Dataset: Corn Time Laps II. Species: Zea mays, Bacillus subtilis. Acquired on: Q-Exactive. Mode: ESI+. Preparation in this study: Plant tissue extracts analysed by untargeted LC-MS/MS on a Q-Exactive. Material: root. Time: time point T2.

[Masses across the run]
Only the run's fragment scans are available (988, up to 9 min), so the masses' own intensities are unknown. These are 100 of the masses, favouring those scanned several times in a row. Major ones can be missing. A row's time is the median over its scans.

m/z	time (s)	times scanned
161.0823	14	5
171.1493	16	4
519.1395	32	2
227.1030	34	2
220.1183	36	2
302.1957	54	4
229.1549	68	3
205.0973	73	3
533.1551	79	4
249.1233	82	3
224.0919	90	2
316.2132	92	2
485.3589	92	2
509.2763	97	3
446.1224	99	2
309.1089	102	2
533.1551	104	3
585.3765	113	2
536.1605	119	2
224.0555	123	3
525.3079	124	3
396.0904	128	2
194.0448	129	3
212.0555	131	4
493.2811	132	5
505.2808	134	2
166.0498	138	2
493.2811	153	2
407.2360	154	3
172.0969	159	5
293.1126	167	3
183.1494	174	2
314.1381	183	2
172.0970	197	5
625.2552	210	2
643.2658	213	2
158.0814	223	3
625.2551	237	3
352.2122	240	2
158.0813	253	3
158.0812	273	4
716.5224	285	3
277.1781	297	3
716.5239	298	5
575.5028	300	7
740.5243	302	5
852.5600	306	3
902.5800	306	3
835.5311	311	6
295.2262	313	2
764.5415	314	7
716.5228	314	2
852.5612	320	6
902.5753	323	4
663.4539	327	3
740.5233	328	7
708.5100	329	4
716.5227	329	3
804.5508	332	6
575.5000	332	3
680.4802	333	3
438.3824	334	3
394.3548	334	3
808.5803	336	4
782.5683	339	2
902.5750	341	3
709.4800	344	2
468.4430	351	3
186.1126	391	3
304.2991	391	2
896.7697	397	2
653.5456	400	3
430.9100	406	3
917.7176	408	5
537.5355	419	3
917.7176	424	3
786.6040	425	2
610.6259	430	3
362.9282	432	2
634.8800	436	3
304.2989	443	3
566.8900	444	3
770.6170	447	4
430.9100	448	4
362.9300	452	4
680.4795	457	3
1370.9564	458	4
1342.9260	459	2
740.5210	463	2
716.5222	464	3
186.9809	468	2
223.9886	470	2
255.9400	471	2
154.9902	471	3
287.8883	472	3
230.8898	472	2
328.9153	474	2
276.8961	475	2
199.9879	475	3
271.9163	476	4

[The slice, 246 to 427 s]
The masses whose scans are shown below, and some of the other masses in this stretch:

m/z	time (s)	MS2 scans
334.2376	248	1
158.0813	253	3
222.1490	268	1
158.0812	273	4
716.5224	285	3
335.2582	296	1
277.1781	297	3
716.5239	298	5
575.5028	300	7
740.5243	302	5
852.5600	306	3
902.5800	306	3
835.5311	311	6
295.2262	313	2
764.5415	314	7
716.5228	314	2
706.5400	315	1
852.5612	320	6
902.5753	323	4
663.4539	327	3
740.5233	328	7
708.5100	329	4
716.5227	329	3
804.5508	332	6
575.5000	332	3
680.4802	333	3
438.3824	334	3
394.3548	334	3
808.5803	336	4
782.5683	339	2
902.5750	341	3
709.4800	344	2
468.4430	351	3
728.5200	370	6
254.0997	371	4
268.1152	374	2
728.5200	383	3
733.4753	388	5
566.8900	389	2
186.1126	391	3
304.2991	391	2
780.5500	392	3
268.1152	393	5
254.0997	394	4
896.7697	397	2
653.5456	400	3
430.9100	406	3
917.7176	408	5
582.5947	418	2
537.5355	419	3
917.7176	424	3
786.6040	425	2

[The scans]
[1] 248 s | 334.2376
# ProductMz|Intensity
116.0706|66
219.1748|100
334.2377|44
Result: Ion formula C20H32NO3+; adduct and structure open.
Fragment ions:
  334.2377 = C20H32NO3+ (precursor)
  219.1748 = C15H23O+ (loss of C5H9NO2)
  116.0706 = C5H10NO2+

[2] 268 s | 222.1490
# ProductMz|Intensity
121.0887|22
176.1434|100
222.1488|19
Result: Ion formula C13H20NO2+; adduct and structure open.
Fragment ions:
  222.1488 = C13H20NO2+ (precursor)
  176.1434 = C12H18N+ (loss of CH2O2)
  121.0887 = C8H11N+•

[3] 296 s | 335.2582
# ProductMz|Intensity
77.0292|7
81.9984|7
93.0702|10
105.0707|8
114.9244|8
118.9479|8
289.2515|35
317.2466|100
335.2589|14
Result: Ion formula C21H35O3+; adduct and structure open.
Fragment ions:
  335.2589 = C21H35O3+ (precursor)
  317.2466 = C21H33O2+ (loss of H2O)
  289.2515 = C20H33O+ (loss of CH2O2)
  105.0707 = C8H9+
  93.0702 = C7H9+

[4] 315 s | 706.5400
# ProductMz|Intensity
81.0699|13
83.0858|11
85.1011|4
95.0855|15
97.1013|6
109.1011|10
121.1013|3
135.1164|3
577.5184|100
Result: Likely formula C38H73O8P ([M+NH4]+, ion C38H77NO8P+).
Fragment ions:
  577.5184 = C37H69O4+
  109.1011 = C8H13+
  97.1013 = C7H13+
  95.0855 = C7H11+
  83.0858 = C6H11+
  81.0699 = C6H9+

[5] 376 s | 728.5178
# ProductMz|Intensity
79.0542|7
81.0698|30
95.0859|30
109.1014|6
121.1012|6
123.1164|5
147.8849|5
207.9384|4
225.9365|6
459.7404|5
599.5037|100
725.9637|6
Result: [M+NH4]+ of C40H71O8P; probably CCCCCC=CCC=CCCCCCCCC(=O)OCC(COP(=O)(O)OC)OC(=O)CCCCCCCC=CCC=CCCCCC or a near isomer.
Fragment ions:
  599.5037 = C39H67O4+
  123.1164 = C9H15+
  121.1012 = C9H13+
  109.1014 = C8H13+
  95.0859 = C7H11+
  81.0698 = C6H9+
  79.0542 = C6H7+

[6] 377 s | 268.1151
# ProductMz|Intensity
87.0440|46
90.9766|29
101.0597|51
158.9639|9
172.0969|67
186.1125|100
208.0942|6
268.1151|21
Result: Tentative composition C11H19NNaO5+. Another ion of the same compound would help confirm this.
Fragment ions:
  268.1151 = C11H19NNaO5+ (precursor)
  208.0942 = C9H15NNaO3+ (loss of C2H4O2)
  186.1125 = C9H16NO3+ (loss of C2H3NaO2)
  172.0969 = C8H14NO3+ (loss of C3H5NaO2)
  101.0597 = C5H9O2+ (loss of C6H10NNaO3)
  87.0440 = C4H7O2+ (loss of C7H12NNaO3)

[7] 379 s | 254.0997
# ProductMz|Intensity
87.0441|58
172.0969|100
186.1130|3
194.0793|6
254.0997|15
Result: [M+Na]+ of C10H17NO5; best candidate, uncertain: 2-[acetyl(2-acetyloxyethyl)amino]ethyl acetate, CC(=O)OCCN(CCOC(C)=O)C(C)=O. Class: Carboxylic acids and derivatives.
Fragment ions:
  254.0997 = C10H17NNaO5+ (precursor)
  194.0793 = C8H13NNaO3+ (loss of C2H4O2)
  172.0969 = C8H14NO3+ (loss of C2H3NaO2)
  87.0441 = C4H7O2+ (loss of C6H10NNaO3)
Candidates for C10H17NO5 [M+Na]+, with the chance of each:
  2-[acetyl(2-acetyloxyethyl)amino]ethyl acetate, CC(=O)OCCN(CCOC(C)=O)C(C)=O, p=65%
  none of these, p=35%

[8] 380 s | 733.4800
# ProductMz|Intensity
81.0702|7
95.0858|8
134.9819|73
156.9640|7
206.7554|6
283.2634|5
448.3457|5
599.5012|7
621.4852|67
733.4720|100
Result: Small ions: 95.0858 C7H11+, 81.0702 C6H9+.

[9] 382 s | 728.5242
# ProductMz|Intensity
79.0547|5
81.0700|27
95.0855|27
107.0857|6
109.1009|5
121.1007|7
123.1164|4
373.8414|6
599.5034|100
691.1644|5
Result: [M+NH4]+ of C40H71O8P; probably CCCCCC=CCC=CCCCCCCCC(=O)OCC(COP(=O)(O)OC)OC(=O)CCCCCCCC=CCC=CCCCCC or a near isomer.
Fragment ions:
  599.5034 = C39H67O4+
  123.1164 = C9H15+
  121.1007 = C9H13+
  109.1009 = C8H13+
  107.0857 = C8H11+
  95.0855 = C7H11+
  81.0700 = C6H9+
  79.0547 = C6H7+

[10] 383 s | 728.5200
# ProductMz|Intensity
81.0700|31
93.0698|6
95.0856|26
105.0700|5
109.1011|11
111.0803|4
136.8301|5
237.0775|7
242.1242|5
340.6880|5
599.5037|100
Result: Tentatively CCCCCC=CCC=CCCCCCCCC(=O)OCC(COP(=O)(O)OC)OC(=O)CCCCCCCC=CCC=CCCCCC or a related isomer (C40H71O8P, [M+NH4]+).
Fragment ions:
  599.5037 = C39H67O4+
  111.0803 = C7H11O+
  109.1011 = C8H13+
  105.0700 = C8H9+
  95.0856 = C7H11+
  93.0698 = C7H9+
  81.0700 = C6H9+

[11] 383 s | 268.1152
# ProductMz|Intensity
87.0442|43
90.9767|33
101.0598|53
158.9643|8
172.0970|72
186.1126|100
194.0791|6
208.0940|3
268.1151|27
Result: Likely formula C11H19NO5 ([M+Na]+, ion C11H19NNaO5+). Another ion of the same compound would help confirm this.
Fragment ions:
  268.1151 = C11H19NNaO5+ (precursor)
  194.0791 = C8H13NNaO3+ (loss of C3H6O2)
  186.1126 = C9H16NO3+ (loss of C2H3NaO2)
  172.0970 = C8H14NO3+ (loss of C3H5NaO2)
  101.0598 = C5H9O2+ (loss of C6H10NNaO3)
  87.0442 = C4H7O2+ (loss of C7H12NNaO3)

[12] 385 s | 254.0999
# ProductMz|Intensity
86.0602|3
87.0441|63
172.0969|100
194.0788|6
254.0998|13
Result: [M+Na]+ of C10H17NO5; best candidate, uncertain: 2-[acetyl(2-acetyloxyethyl)amino]ethyl acetate, CC(=O)OCCN(CCOC(C)=O)C(C)=O.
Fragment ions:
  254.0998 = C10H17NNaO5+ (precursor)
  194.0788 = C8H13NNaO3+ (loss of C2H4O2)
  172.0969 = C8H14NO3+ (loss of C2H3NaO2)
  87.0441 = C4H7O2+ (loss of C6H10NNaO3)
Candidates for C10H17NO5 [M+Na]+, with the chance of each:
  2-[acetyl(2-acetyloxyethyl)amino]ethyl acetate, CC(=O)OCCN(CCOC(C)=O)C(C)=O, p=65%
  none of these, p=35%

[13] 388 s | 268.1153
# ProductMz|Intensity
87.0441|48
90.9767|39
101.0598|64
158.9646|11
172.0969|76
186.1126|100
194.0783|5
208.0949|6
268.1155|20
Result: Likely formula C11H19NO5 ([M+Na]+, ion C11H19NNaO5+). Another ion of the same compound would help confirm this.
Fragment ions:
  268.1155 = C11H19NNaO5+ (precursor)
  208.0949 = C9H15NNaO3+ (loss of C2H4O2)
  194.0783 = C8H13NNaO3+ (loss of C3H6O2)
  186.1126 = C9H16NO3+ (loss of C2H3NaO2)
  172.0969 = C8H14NO3+ (loss of C3H5NaO2)
  101.0598 = C5H9O2+ (loss of C6H10NNaO3)
  87.0441 = C4H7O2+ (loss of C7H12NNaO3)

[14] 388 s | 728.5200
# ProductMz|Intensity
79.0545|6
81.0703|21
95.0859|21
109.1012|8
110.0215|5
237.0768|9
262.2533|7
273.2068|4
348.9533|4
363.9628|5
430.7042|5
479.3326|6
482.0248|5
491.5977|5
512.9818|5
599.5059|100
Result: Tentatively CCCCCC=CCC=CCCCCCCCC(=O)OCC(COP(=O)(O)OC)OC(=O)CCCCCCCC=CCC=CCCCCC or a related isomer (C40H71O8P, [M+NH4]+). A better scan would help confirm this.
Fragment ions:
  599.5059 = C39H67O4+
  273.2068 = C15H29O4+
  262.2533 = C18H32N+
  237.0768 = C12H13O5+
  109.1012 = C8H13+
  95.0859 = C7H11+
  81.0703 = C6H9+
  79.0545 = C6H7+

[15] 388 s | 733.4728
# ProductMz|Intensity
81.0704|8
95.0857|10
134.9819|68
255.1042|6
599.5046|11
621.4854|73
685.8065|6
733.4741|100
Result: Tentatively CCCCCC=CCC=CCCCCCCCC(=O)OCC(COP(=O)(O)OC)OC(=O)CCCCCCCC=CCC=CCCCCC or a related isomer (C40H71O8P, [M+Na]+).
Fragment ions:
  733.4741 = C40H71NaO8P+ (precursor)
  599.5046 = C39H67O4+ (loss of CH4NaO4P)
  134.9819 = CH5NaO4P+
  95.0857 = C7H11+
  81.0704 = C6H9+

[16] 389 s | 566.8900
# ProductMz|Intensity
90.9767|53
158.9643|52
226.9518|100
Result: Likely salt cluster ion.

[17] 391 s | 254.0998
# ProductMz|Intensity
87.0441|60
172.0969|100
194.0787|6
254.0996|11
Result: [M+Na]+ of C10H17NO5; best candidate, uncertain: 2-[acetyl(2-acetyloxyethyl)amino]ethyl acetate, CC(=O)OCCN(CCOC(C)=O)C(C)=O. Class: Carboxylic acids and derivatives.
Fragment ions:
  254.0996 = C10H17NNaO5+ (precursor)
  194.0787 = C8H13NNaO3+ (loss of C2H4O2)
  172.0969 = C8H14NO3+ (loss of C2H3NaO2)
  87.0441 = C4H7O2+ (loss of C6H10NNaO3)
Candidates for C10H17NO5 [M+Na]+, with the chance of each:
  2-[acetyl(2-acetyloxyethyl)amino]ethyl acetate, CC(=O)OCCN(CCOC(C)=O)C(C)=O, p=65%
  none of these, p=35%

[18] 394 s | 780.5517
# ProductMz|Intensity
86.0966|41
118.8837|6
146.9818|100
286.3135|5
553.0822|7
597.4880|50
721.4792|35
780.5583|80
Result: Neutral losses: C3H9N to 721.4792. Small ions: 86.0966 C5H12N+. Possible markers: 86.0966 (leucine or isoleucine immonium).

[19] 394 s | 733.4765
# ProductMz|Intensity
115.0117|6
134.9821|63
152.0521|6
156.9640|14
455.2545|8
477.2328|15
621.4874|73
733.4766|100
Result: Tentative composition C40H71NaO8P+. A better scan would help confirm this.

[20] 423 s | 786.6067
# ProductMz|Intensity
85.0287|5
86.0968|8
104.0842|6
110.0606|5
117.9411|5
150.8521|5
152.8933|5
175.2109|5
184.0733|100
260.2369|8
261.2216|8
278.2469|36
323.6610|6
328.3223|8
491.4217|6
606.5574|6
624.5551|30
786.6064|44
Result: Neutral losses: C6H10O5 to 624.5551. Small ions: 86.0968 C5H12N+, 85.0287 C4H5O2+.

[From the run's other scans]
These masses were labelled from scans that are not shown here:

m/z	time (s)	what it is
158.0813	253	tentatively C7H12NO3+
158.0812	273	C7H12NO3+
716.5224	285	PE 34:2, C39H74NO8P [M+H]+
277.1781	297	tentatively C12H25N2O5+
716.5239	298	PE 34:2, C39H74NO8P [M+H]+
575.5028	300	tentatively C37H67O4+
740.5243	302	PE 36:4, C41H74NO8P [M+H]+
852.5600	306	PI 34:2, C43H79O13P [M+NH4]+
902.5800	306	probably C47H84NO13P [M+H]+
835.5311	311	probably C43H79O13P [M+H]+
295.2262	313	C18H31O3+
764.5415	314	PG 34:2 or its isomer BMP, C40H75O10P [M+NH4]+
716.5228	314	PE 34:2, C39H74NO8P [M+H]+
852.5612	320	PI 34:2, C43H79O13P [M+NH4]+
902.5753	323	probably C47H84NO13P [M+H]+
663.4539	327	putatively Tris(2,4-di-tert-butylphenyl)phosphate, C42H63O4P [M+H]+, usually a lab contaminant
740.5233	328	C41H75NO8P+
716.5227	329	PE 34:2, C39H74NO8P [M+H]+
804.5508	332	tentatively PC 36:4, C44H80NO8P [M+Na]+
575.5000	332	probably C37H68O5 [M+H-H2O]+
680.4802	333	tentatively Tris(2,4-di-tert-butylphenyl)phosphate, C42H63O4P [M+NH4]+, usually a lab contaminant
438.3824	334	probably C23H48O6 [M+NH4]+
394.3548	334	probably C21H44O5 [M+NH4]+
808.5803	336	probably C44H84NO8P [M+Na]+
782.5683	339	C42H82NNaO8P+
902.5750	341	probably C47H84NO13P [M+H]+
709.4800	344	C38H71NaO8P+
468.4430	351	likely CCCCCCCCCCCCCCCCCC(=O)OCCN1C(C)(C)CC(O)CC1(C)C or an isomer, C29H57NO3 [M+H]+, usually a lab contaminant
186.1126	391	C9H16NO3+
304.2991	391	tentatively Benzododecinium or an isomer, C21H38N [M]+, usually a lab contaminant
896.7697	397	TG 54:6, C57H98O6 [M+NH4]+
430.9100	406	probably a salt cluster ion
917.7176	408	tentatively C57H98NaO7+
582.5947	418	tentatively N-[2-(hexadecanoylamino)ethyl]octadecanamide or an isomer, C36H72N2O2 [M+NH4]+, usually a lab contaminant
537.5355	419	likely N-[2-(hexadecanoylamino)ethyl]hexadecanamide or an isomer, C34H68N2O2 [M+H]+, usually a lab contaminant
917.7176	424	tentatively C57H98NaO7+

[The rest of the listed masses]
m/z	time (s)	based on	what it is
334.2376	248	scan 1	C20H32NO3+
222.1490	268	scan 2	C13H20NO2+
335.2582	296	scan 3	C21H35O3+
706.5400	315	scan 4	probably C38H73O8P [M+NH4]+
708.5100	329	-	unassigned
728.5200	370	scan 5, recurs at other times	likely CCCCCC=CCC=CCCCCCCCC(=O)OCC(COP(=O)(O)OC)OC(=O)CCCCCCCC=CCC=CCCCCC or an isomer, C40H71O8P [M+NH4]+ (perhaps background, or a peak's tail)
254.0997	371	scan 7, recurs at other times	tentatively 2-[acetyl(2-acetyloxyethyl)amino]ethyl acetate, C10H17NO5 [M+Na]+, usually a lab contaminant (perhaps background, or a peak's tail)
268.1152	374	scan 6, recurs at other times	tentatively C11H19NNaO5+ (perhaps background, or a peak's tail)
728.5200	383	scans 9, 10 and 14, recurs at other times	likely CCCCCC=CCC=CCCCCCCCC(=O)OCC(COP(=O)(O)OC)OC(=O)CCCCCCCC=CCC=CCCCCC or an isomer, C40H71O8P [M+NH4]+ (perhaps background, or a peak's tail)
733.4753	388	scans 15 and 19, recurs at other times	tentatively CCCCCC=CCC=CCCCCCCCC(=O)OCC(COP(=O)(O)OC)OC(=O)CCCCCCCC=CCC=CCCCCC or an isomer, C40H71O8P [M+Na]+ (perhaps background, or a peak's tail)
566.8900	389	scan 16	probably a salt cluster ion
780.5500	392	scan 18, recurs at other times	unassigned (perhaps background, or a peak's tail)
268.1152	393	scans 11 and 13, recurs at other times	probably C11H19NO5 [M+Na]+ (perhaps background, or a peak's tail)
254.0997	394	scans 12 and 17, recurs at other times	tentatively 2-[acetyl(2-acetyloxyethyl)amino]ethyl acetate, C10H17NO5 [M+Na]+, usually a lab contaminant (perhaps background, or a peak's tail)
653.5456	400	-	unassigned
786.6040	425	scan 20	unassigned